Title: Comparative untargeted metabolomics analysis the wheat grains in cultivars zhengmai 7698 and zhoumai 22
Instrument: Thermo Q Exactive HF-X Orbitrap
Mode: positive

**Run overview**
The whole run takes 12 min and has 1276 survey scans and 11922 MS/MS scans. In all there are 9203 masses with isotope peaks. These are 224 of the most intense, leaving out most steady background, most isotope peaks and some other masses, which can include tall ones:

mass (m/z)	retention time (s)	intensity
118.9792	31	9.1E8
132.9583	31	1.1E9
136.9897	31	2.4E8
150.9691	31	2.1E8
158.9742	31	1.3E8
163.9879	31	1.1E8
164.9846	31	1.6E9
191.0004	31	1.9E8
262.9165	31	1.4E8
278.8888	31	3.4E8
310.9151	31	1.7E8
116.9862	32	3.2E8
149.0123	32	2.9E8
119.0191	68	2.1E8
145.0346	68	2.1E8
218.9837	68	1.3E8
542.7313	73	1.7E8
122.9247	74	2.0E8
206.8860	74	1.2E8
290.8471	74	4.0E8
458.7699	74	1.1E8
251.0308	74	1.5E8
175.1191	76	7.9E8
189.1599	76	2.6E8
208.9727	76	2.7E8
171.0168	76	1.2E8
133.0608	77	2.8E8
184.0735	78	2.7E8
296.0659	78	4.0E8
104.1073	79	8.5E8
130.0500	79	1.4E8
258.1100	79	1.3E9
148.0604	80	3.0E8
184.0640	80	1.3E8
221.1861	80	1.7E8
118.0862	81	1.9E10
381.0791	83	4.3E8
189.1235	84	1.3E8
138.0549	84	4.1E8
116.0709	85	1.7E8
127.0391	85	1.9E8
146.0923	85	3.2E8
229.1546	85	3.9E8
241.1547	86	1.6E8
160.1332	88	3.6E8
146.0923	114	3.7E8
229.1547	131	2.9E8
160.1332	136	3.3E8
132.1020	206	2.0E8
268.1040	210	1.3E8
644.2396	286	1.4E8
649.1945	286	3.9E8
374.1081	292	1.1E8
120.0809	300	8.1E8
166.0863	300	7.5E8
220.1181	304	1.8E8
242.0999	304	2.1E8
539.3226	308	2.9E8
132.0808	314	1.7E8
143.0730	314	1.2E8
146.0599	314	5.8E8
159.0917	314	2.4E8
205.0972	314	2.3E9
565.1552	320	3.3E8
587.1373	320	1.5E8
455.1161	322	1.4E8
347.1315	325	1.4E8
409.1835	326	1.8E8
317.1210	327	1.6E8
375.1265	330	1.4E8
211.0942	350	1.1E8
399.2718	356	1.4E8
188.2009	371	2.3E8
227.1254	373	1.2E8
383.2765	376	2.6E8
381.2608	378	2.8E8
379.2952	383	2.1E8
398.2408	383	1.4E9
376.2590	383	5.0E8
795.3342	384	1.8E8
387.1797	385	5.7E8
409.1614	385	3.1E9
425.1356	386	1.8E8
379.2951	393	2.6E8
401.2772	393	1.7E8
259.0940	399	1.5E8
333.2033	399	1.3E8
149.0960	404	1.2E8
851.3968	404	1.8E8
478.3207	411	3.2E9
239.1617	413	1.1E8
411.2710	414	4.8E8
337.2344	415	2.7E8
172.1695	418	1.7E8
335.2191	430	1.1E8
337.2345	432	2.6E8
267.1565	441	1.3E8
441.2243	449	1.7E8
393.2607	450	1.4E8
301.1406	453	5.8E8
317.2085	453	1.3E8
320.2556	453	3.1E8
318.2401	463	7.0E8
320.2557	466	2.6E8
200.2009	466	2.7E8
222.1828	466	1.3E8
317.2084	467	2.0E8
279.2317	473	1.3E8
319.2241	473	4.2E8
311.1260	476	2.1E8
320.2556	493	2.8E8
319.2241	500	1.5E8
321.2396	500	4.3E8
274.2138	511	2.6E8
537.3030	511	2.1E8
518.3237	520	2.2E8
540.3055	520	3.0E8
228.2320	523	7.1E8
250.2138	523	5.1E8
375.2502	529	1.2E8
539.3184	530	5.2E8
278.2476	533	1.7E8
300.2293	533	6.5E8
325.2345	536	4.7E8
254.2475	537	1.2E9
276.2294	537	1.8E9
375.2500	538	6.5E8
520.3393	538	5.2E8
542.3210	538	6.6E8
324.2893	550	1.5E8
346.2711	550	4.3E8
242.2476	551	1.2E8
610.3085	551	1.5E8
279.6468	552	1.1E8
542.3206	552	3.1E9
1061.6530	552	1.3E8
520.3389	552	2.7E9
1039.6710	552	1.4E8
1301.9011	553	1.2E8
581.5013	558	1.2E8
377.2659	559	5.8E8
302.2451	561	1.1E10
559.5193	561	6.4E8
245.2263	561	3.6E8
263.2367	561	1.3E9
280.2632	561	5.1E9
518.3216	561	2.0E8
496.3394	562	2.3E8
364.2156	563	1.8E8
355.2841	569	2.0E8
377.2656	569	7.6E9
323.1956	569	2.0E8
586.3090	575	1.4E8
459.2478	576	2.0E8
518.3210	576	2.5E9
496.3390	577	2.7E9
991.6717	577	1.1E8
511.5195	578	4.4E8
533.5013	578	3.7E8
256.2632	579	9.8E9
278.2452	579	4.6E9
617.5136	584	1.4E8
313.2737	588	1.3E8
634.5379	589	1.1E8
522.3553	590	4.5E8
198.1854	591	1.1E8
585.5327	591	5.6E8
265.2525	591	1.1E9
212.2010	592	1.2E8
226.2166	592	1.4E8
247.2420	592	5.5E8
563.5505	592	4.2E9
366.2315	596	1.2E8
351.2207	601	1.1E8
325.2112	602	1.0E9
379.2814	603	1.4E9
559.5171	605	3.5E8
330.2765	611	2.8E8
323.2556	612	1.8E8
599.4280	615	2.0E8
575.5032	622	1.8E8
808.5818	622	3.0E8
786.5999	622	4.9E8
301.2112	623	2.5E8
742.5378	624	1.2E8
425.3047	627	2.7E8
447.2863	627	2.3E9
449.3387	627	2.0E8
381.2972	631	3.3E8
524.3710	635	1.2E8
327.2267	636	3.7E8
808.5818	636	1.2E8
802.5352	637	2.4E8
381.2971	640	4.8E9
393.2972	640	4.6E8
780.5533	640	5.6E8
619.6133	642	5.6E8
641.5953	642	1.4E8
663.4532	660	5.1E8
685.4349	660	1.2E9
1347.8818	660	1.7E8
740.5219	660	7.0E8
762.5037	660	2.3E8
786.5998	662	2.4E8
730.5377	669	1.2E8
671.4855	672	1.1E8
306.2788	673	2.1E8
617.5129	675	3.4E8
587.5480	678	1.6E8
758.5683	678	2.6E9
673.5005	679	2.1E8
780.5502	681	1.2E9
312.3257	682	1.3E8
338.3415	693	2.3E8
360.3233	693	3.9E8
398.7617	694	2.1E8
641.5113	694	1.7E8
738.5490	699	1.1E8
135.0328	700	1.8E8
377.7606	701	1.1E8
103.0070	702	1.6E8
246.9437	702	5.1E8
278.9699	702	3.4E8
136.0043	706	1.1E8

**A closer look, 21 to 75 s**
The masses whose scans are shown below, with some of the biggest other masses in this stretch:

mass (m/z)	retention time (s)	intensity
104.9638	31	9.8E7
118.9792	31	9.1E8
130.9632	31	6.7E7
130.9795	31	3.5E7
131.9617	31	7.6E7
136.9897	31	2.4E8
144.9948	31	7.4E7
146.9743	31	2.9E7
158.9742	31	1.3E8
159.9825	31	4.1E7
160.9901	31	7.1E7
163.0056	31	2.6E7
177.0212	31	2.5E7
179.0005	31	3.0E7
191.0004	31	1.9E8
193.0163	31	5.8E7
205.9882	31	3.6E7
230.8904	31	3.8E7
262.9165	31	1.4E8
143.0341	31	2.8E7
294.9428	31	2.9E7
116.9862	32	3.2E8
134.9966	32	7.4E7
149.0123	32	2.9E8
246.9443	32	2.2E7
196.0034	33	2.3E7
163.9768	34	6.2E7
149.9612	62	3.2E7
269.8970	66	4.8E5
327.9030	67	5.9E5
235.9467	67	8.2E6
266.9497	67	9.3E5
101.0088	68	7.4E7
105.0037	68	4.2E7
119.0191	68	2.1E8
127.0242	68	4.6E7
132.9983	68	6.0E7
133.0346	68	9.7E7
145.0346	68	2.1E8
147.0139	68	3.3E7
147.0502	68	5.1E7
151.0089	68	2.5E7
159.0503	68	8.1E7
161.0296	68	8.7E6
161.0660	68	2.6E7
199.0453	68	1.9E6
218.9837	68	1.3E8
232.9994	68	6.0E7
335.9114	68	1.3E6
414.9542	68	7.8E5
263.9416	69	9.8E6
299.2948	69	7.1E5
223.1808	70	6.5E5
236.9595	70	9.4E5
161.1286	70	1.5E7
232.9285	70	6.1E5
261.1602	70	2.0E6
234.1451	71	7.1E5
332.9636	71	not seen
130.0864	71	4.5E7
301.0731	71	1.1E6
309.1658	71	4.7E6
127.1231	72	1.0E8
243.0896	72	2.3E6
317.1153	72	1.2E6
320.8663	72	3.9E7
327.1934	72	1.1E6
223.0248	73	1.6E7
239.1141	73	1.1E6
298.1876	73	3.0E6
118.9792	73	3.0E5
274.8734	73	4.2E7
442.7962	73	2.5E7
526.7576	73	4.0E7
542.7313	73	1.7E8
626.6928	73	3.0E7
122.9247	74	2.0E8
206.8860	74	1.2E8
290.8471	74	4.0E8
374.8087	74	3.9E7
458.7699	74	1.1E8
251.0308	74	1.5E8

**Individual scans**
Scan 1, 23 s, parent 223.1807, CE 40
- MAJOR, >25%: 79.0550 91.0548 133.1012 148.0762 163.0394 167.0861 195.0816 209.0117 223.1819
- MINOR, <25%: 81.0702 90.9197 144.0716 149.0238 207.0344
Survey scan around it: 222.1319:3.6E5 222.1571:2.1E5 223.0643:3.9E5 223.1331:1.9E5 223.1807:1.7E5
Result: Fragments with one fitting formula: 133.1012 C10H13+, 91.0548 C7H7+, 81.0702 C6H9+, 79.0550 C6H7+. Commonly read as 91.0548 (benzyl or tropylium), though other structures fit. No confident formula. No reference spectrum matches. The spectrum may be mixed.

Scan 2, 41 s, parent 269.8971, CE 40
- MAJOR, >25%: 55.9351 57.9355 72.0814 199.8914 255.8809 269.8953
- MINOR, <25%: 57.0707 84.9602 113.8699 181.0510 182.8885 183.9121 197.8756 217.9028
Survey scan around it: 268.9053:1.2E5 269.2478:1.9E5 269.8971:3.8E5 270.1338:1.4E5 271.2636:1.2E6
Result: Likely inorganic or metal-containing ion. The spectrum may be mixed.

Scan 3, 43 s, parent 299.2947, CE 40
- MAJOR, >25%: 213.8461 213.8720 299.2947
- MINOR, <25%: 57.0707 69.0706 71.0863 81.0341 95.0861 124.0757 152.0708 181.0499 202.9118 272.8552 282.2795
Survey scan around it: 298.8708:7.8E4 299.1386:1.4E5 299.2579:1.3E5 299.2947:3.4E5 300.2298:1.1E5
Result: Ion formula probably C19H39O2+. A better scan would help confirm this. The spectrum may be mixed.

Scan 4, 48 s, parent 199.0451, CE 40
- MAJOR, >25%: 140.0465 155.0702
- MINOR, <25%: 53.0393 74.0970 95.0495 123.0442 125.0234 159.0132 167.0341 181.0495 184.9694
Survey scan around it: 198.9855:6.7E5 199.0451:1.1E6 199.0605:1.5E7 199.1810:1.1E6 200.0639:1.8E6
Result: No confident formula. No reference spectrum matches. The spectrum may be mixed.

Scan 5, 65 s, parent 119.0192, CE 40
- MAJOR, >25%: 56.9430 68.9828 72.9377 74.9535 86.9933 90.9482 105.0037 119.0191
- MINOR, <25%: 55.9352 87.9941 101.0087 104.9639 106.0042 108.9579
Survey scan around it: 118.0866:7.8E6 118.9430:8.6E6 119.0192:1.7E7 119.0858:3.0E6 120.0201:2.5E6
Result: Likely inorganic or metal-containing ion.

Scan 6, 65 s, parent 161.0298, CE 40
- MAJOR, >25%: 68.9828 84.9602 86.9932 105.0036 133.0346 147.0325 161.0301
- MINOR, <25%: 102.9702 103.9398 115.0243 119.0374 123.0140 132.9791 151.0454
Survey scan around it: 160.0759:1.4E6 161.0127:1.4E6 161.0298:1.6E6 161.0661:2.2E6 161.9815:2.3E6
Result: Probably not a sample metabolite as such: magnesium adduct ion, MgC4H9O5+. The spectrum may be mixed.

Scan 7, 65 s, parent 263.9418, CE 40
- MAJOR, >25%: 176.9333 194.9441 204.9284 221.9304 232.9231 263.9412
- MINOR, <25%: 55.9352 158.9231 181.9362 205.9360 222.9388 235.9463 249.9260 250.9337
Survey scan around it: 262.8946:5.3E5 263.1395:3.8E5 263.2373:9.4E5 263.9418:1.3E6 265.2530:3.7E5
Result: Likely inorganic or metal-containing ion. The spectrum may be mixed.

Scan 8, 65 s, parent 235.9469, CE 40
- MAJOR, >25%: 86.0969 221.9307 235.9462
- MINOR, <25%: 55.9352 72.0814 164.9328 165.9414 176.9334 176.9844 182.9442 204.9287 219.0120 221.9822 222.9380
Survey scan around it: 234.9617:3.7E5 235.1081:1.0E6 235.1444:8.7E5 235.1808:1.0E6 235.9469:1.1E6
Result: Likely inorganic or metal-containing ion. The spectrum may be mixed.

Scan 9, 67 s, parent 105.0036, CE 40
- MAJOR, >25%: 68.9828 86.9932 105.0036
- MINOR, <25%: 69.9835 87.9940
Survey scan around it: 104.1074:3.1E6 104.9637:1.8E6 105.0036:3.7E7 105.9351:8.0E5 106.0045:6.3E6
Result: Neutral losses: H2O to 86.9932, 2 H2O to 68.9828. No confident formula. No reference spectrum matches.

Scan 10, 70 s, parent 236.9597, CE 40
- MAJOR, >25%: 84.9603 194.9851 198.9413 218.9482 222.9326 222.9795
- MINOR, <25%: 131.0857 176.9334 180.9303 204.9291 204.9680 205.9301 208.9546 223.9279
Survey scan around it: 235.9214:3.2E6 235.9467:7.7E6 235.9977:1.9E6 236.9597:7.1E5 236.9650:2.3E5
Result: Likely inorganic or metal-containing ion. The spectrum may be mixed.

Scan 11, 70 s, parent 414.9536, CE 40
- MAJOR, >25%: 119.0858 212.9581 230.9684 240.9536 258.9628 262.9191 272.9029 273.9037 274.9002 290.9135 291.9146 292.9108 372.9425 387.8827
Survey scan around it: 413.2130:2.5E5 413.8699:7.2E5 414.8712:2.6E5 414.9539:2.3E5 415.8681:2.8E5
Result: Likely inorganic or metal-containing ion. The spectrum may be mixed.

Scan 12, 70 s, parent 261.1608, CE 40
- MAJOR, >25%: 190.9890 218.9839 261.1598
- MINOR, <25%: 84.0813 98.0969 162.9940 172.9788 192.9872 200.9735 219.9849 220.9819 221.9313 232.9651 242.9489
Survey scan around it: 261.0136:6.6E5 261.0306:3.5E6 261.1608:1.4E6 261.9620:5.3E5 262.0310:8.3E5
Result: Ion formula probably C15H21N2O2+. A better scan would help confirm this. Much of the strong signal is not assigned to this ion. The spectrum may be mixed.

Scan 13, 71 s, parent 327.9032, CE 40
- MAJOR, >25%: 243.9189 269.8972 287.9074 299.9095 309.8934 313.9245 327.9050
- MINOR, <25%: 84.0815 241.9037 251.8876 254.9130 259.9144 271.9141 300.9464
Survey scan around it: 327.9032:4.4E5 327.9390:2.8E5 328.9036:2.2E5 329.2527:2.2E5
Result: Likely inorganic or metal-containing ion.

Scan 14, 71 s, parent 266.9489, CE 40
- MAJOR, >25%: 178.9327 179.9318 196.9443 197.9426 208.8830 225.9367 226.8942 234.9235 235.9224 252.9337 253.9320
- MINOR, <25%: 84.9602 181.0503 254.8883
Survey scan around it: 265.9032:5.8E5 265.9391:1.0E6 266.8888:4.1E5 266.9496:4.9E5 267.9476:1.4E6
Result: Likely inorganic or metal-containing ion. The spectrum may be mixed.

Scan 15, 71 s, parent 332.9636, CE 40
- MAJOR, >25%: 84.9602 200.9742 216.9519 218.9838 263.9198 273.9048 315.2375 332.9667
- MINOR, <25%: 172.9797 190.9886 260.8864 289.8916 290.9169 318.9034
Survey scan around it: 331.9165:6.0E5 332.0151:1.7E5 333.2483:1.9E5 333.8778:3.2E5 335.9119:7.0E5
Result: Likely inorganic or metal-containing ion.

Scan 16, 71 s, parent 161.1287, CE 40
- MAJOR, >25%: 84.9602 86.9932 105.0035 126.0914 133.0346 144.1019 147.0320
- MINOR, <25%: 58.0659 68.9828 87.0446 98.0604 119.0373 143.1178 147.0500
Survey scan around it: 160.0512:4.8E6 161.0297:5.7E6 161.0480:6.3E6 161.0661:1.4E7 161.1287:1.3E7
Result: Ion formula C7H17N2O2+; adduct and structure open. Much of the strong signal is not assigned to this ion. The spectrum may be mixed.

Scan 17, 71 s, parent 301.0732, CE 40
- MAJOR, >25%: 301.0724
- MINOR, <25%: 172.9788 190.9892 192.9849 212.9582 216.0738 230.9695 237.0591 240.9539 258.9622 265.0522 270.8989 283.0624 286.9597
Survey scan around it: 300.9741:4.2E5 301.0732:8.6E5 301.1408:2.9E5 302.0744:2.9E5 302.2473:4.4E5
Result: Neutral losses: H2O to 283.0624. No confident formula. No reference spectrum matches. The spectrum may be mixed.

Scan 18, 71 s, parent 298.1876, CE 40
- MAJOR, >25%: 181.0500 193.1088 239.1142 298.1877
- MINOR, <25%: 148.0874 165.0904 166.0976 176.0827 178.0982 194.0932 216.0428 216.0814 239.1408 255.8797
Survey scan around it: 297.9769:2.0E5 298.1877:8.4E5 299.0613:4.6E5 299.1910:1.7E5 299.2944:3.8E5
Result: Ion formula probably C13H24N5O3+.
Candidates for C13H24N5O3 [M]+, with the chance of each:
- Diphthamide, C[N+](C)(C)C(CCc1nc(CC(N)C(=O)O)c[nH]1)C(N)=O: 0.26
- other: 0.74
Peak assignments:
- 148.0874: C8H10N3+
- 166.0976: C8H12N3O+
- 178.0982: C9H12N3O+
- 193.1088: C9H13N4O+
- 194.0932: C9H12N3O2+
- 239.1142: C10H15N4O3+ (loss of C3H9N)
- 298.1877: C13H24N5O3+ precursor

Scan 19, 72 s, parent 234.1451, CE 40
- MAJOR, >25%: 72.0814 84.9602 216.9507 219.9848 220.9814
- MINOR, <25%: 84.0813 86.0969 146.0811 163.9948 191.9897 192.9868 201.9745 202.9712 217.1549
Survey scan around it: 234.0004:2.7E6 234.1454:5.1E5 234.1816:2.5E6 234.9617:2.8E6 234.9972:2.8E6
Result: Fragments with one fitting formula: 146.0811 C6H12NO3+, 86.0969 C5H12N+, 84.0813 C5H10N+, 72.0814 C4H10N+. No confident formula. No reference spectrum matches. The spectrum may be mixed.

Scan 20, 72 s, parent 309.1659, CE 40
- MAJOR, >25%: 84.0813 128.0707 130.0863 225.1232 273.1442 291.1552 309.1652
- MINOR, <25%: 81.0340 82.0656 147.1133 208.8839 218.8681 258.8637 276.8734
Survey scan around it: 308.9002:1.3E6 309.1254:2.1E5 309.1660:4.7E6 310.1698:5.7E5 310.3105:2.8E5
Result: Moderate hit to fructosyl-lysine, NC(CCCCNCC(=O)C(O)C(O)C(O)CO)C(=O)O; C12H24N2O7 as [M+H]+. The formula is firmer than the structure.
Peak assignments:
- 81.0340: C5H5O+
- 82.0656: C5H8N+
- 84.0813: C5H10N+
- 128.0707: C6H10NO2+
- 130.0863: C6H12NO2+
- 147.1133: C6H15N2O2+
- 225.1232: C11H17N2O3+
- 273.1442: C12H21N2O5+ (loss of 2 H2O)
- 291.1552: C12H23N2O6+ (loss of H2O)
- 309.1652: C12H25N2O7+ precursor

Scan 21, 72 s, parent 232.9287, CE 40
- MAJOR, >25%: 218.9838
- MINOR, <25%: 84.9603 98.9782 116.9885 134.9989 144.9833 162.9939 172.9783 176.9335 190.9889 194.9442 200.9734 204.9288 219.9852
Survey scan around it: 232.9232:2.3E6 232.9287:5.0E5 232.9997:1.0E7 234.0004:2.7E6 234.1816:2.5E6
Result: Likely inorganic or metal-containing ion. The spectrum may be mixed.

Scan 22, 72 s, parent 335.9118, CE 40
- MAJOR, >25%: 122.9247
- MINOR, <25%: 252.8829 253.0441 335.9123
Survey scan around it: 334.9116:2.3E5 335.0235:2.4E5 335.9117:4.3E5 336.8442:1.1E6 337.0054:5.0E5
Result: Likely inorganic or metal-containing ion. A better scan would help confirm this.

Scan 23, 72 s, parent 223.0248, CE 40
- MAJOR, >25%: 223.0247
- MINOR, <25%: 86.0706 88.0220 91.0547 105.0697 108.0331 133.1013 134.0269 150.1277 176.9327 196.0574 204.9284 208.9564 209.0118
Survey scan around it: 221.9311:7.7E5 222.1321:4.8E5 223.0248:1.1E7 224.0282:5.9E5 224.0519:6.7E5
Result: No confident formula. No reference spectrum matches.

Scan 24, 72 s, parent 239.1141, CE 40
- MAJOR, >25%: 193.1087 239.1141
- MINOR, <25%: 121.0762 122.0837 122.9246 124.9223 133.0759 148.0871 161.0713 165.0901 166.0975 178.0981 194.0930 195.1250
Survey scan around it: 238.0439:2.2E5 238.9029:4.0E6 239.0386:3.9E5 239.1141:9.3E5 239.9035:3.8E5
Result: Elutes with scan 18, whose fragments include this mass, so it may be a piece broken off in the ion source. Without that clue: C10H15N4O3+; most likely C10H14N4O3 as [M+H]+. No structure assigned. The spectrum may be mixed.
Peak assignments:
- 121.0762: C7H9N2+
- 122.0837: C7H10N2+•
- 133.0759: C8H9N2+
- 148.0871: C8H10N3+ (loss of C2H5NO3)
- 161.0713: C9H9N2O+ (loss of CH6N2O2)
- 165.0901: C8H11N3O+•
- 166.0975: C8H12N3O+ (loss of C2H3NO2)
- 178.0981: C9H12N3O+ (loss of CH3NO2)
- 193.1087: C9H13N4O+ (loss of CH2O2)
- 194.0930: C9H12N3O2+ (loss of CH3NO)
- 195.1250: C9H15N4O+ (loss of CO2)
- 239.1141: C10H15N4O3+ precursor

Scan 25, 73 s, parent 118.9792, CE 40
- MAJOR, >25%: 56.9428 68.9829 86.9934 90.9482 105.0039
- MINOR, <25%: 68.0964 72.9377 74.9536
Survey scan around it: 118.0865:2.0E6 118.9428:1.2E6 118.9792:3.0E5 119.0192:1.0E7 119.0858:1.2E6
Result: Neutral losses: C2H4 to 90.9482. No confident formula. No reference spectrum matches. The spectrum may be mixed.

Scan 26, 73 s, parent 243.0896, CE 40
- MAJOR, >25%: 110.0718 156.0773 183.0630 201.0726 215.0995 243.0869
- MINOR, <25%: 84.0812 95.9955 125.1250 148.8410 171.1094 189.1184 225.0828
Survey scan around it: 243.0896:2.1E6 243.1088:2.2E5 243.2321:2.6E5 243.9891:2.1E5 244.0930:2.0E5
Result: Fragments with one fitting formula: 156.0773 C6H10N3O2+, 110.0718 C5H8N3+, 84.0812 C5H10N+. Commonly read as 110.0718 (histidine immonium), 84.0812 (lysine or pipecolate immonium), though other structures fit. No confident formula. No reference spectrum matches.

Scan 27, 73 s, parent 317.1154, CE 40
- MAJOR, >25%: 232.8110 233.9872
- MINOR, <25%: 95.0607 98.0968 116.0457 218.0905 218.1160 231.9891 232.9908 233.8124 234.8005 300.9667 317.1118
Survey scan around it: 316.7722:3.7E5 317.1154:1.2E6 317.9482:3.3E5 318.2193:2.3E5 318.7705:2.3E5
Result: Ion formula probably C16H22KO4+. This ion alone may not settle the call. Much of the strong signal is not assigned to this ion.

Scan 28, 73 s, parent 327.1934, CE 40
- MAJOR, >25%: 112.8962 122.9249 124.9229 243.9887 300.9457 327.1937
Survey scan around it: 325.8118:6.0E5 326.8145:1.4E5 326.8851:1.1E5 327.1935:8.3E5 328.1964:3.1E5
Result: Ion formula probably C16H32KO4+. This ion alone may not settle the call. Much of the strong signal is not assigned to this ion.

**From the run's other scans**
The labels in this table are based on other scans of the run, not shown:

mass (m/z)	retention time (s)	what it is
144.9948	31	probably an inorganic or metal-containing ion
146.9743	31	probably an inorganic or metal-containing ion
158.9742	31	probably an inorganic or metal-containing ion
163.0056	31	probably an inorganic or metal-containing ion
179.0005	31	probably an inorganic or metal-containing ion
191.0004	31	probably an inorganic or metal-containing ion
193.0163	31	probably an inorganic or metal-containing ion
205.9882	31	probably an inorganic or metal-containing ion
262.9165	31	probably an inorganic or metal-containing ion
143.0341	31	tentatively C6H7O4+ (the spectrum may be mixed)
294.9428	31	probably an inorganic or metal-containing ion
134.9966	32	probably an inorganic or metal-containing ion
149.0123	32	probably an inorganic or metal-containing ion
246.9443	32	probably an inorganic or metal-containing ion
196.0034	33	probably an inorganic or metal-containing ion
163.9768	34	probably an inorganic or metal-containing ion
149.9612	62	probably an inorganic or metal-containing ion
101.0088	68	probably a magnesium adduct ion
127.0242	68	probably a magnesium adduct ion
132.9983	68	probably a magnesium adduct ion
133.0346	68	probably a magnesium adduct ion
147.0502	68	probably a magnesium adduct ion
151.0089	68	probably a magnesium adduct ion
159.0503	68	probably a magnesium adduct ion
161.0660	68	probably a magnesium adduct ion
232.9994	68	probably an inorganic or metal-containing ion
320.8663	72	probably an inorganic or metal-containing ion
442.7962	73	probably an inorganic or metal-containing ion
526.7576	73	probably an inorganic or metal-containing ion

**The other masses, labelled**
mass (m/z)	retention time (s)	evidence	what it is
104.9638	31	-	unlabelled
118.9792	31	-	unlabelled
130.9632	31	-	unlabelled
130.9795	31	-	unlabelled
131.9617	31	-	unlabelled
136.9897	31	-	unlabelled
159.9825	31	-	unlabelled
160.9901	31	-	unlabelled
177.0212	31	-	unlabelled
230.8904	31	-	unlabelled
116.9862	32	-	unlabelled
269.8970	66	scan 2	probably an inorganic or metal-containing ion
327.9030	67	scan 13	probably an inorganic or metal-containing ion
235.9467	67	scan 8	probably an inorganic or metal-containing ion
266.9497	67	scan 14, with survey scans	probably an isotope peak of 264.9496
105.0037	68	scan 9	unlabelled
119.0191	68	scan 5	probably an inorganic or metal-containing ion
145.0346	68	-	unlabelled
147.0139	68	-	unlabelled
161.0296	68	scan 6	probably a magnesium adduct ion
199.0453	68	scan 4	unlabelled
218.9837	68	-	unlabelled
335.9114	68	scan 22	probably an inorganic or metal-containing ion
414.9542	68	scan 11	probably an inorganic or metal-containing ion
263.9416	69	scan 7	probably an inorganic or metal-containing ion
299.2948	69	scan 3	tentatively C19H39O2+ (the spectrum may be mixed)
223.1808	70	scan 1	unlabelled
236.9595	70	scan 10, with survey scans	probably an isotope peak of 234.9614
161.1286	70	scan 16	probably C7H17N2O2+ (the spectrum may be mixed)
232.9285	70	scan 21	probably an inorganic or metal-containing ion
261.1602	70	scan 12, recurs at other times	tentatively C15H21N2O2+ (the spectrum may be mixed) (perhaps background, or a peak's tail)
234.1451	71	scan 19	unlabelled
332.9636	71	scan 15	probably an inorganic or metal-containing ion (not in the survey scan, so doubtful)
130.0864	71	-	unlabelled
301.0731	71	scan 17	unlabelled
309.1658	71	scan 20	tentatively fructosyl-lysine or an isomer, C12H24N2O7 [M+H]+
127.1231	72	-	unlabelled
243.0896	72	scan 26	unlabelled
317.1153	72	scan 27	tentatively C16H22KO4+ (the spectrum may be mixed)
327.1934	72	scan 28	tentatively C16H32KO4+ (the spectrum may be mixed)
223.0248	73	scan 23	unlabelled
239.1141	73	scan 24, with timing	C10H15N4O3+, probably an in-source fragment of the molecule that gives 298.1876 (tentatively C13H24N5O3+)
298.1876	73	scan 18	tentatively C13H24N5O3+
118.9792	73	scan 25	unlabelled
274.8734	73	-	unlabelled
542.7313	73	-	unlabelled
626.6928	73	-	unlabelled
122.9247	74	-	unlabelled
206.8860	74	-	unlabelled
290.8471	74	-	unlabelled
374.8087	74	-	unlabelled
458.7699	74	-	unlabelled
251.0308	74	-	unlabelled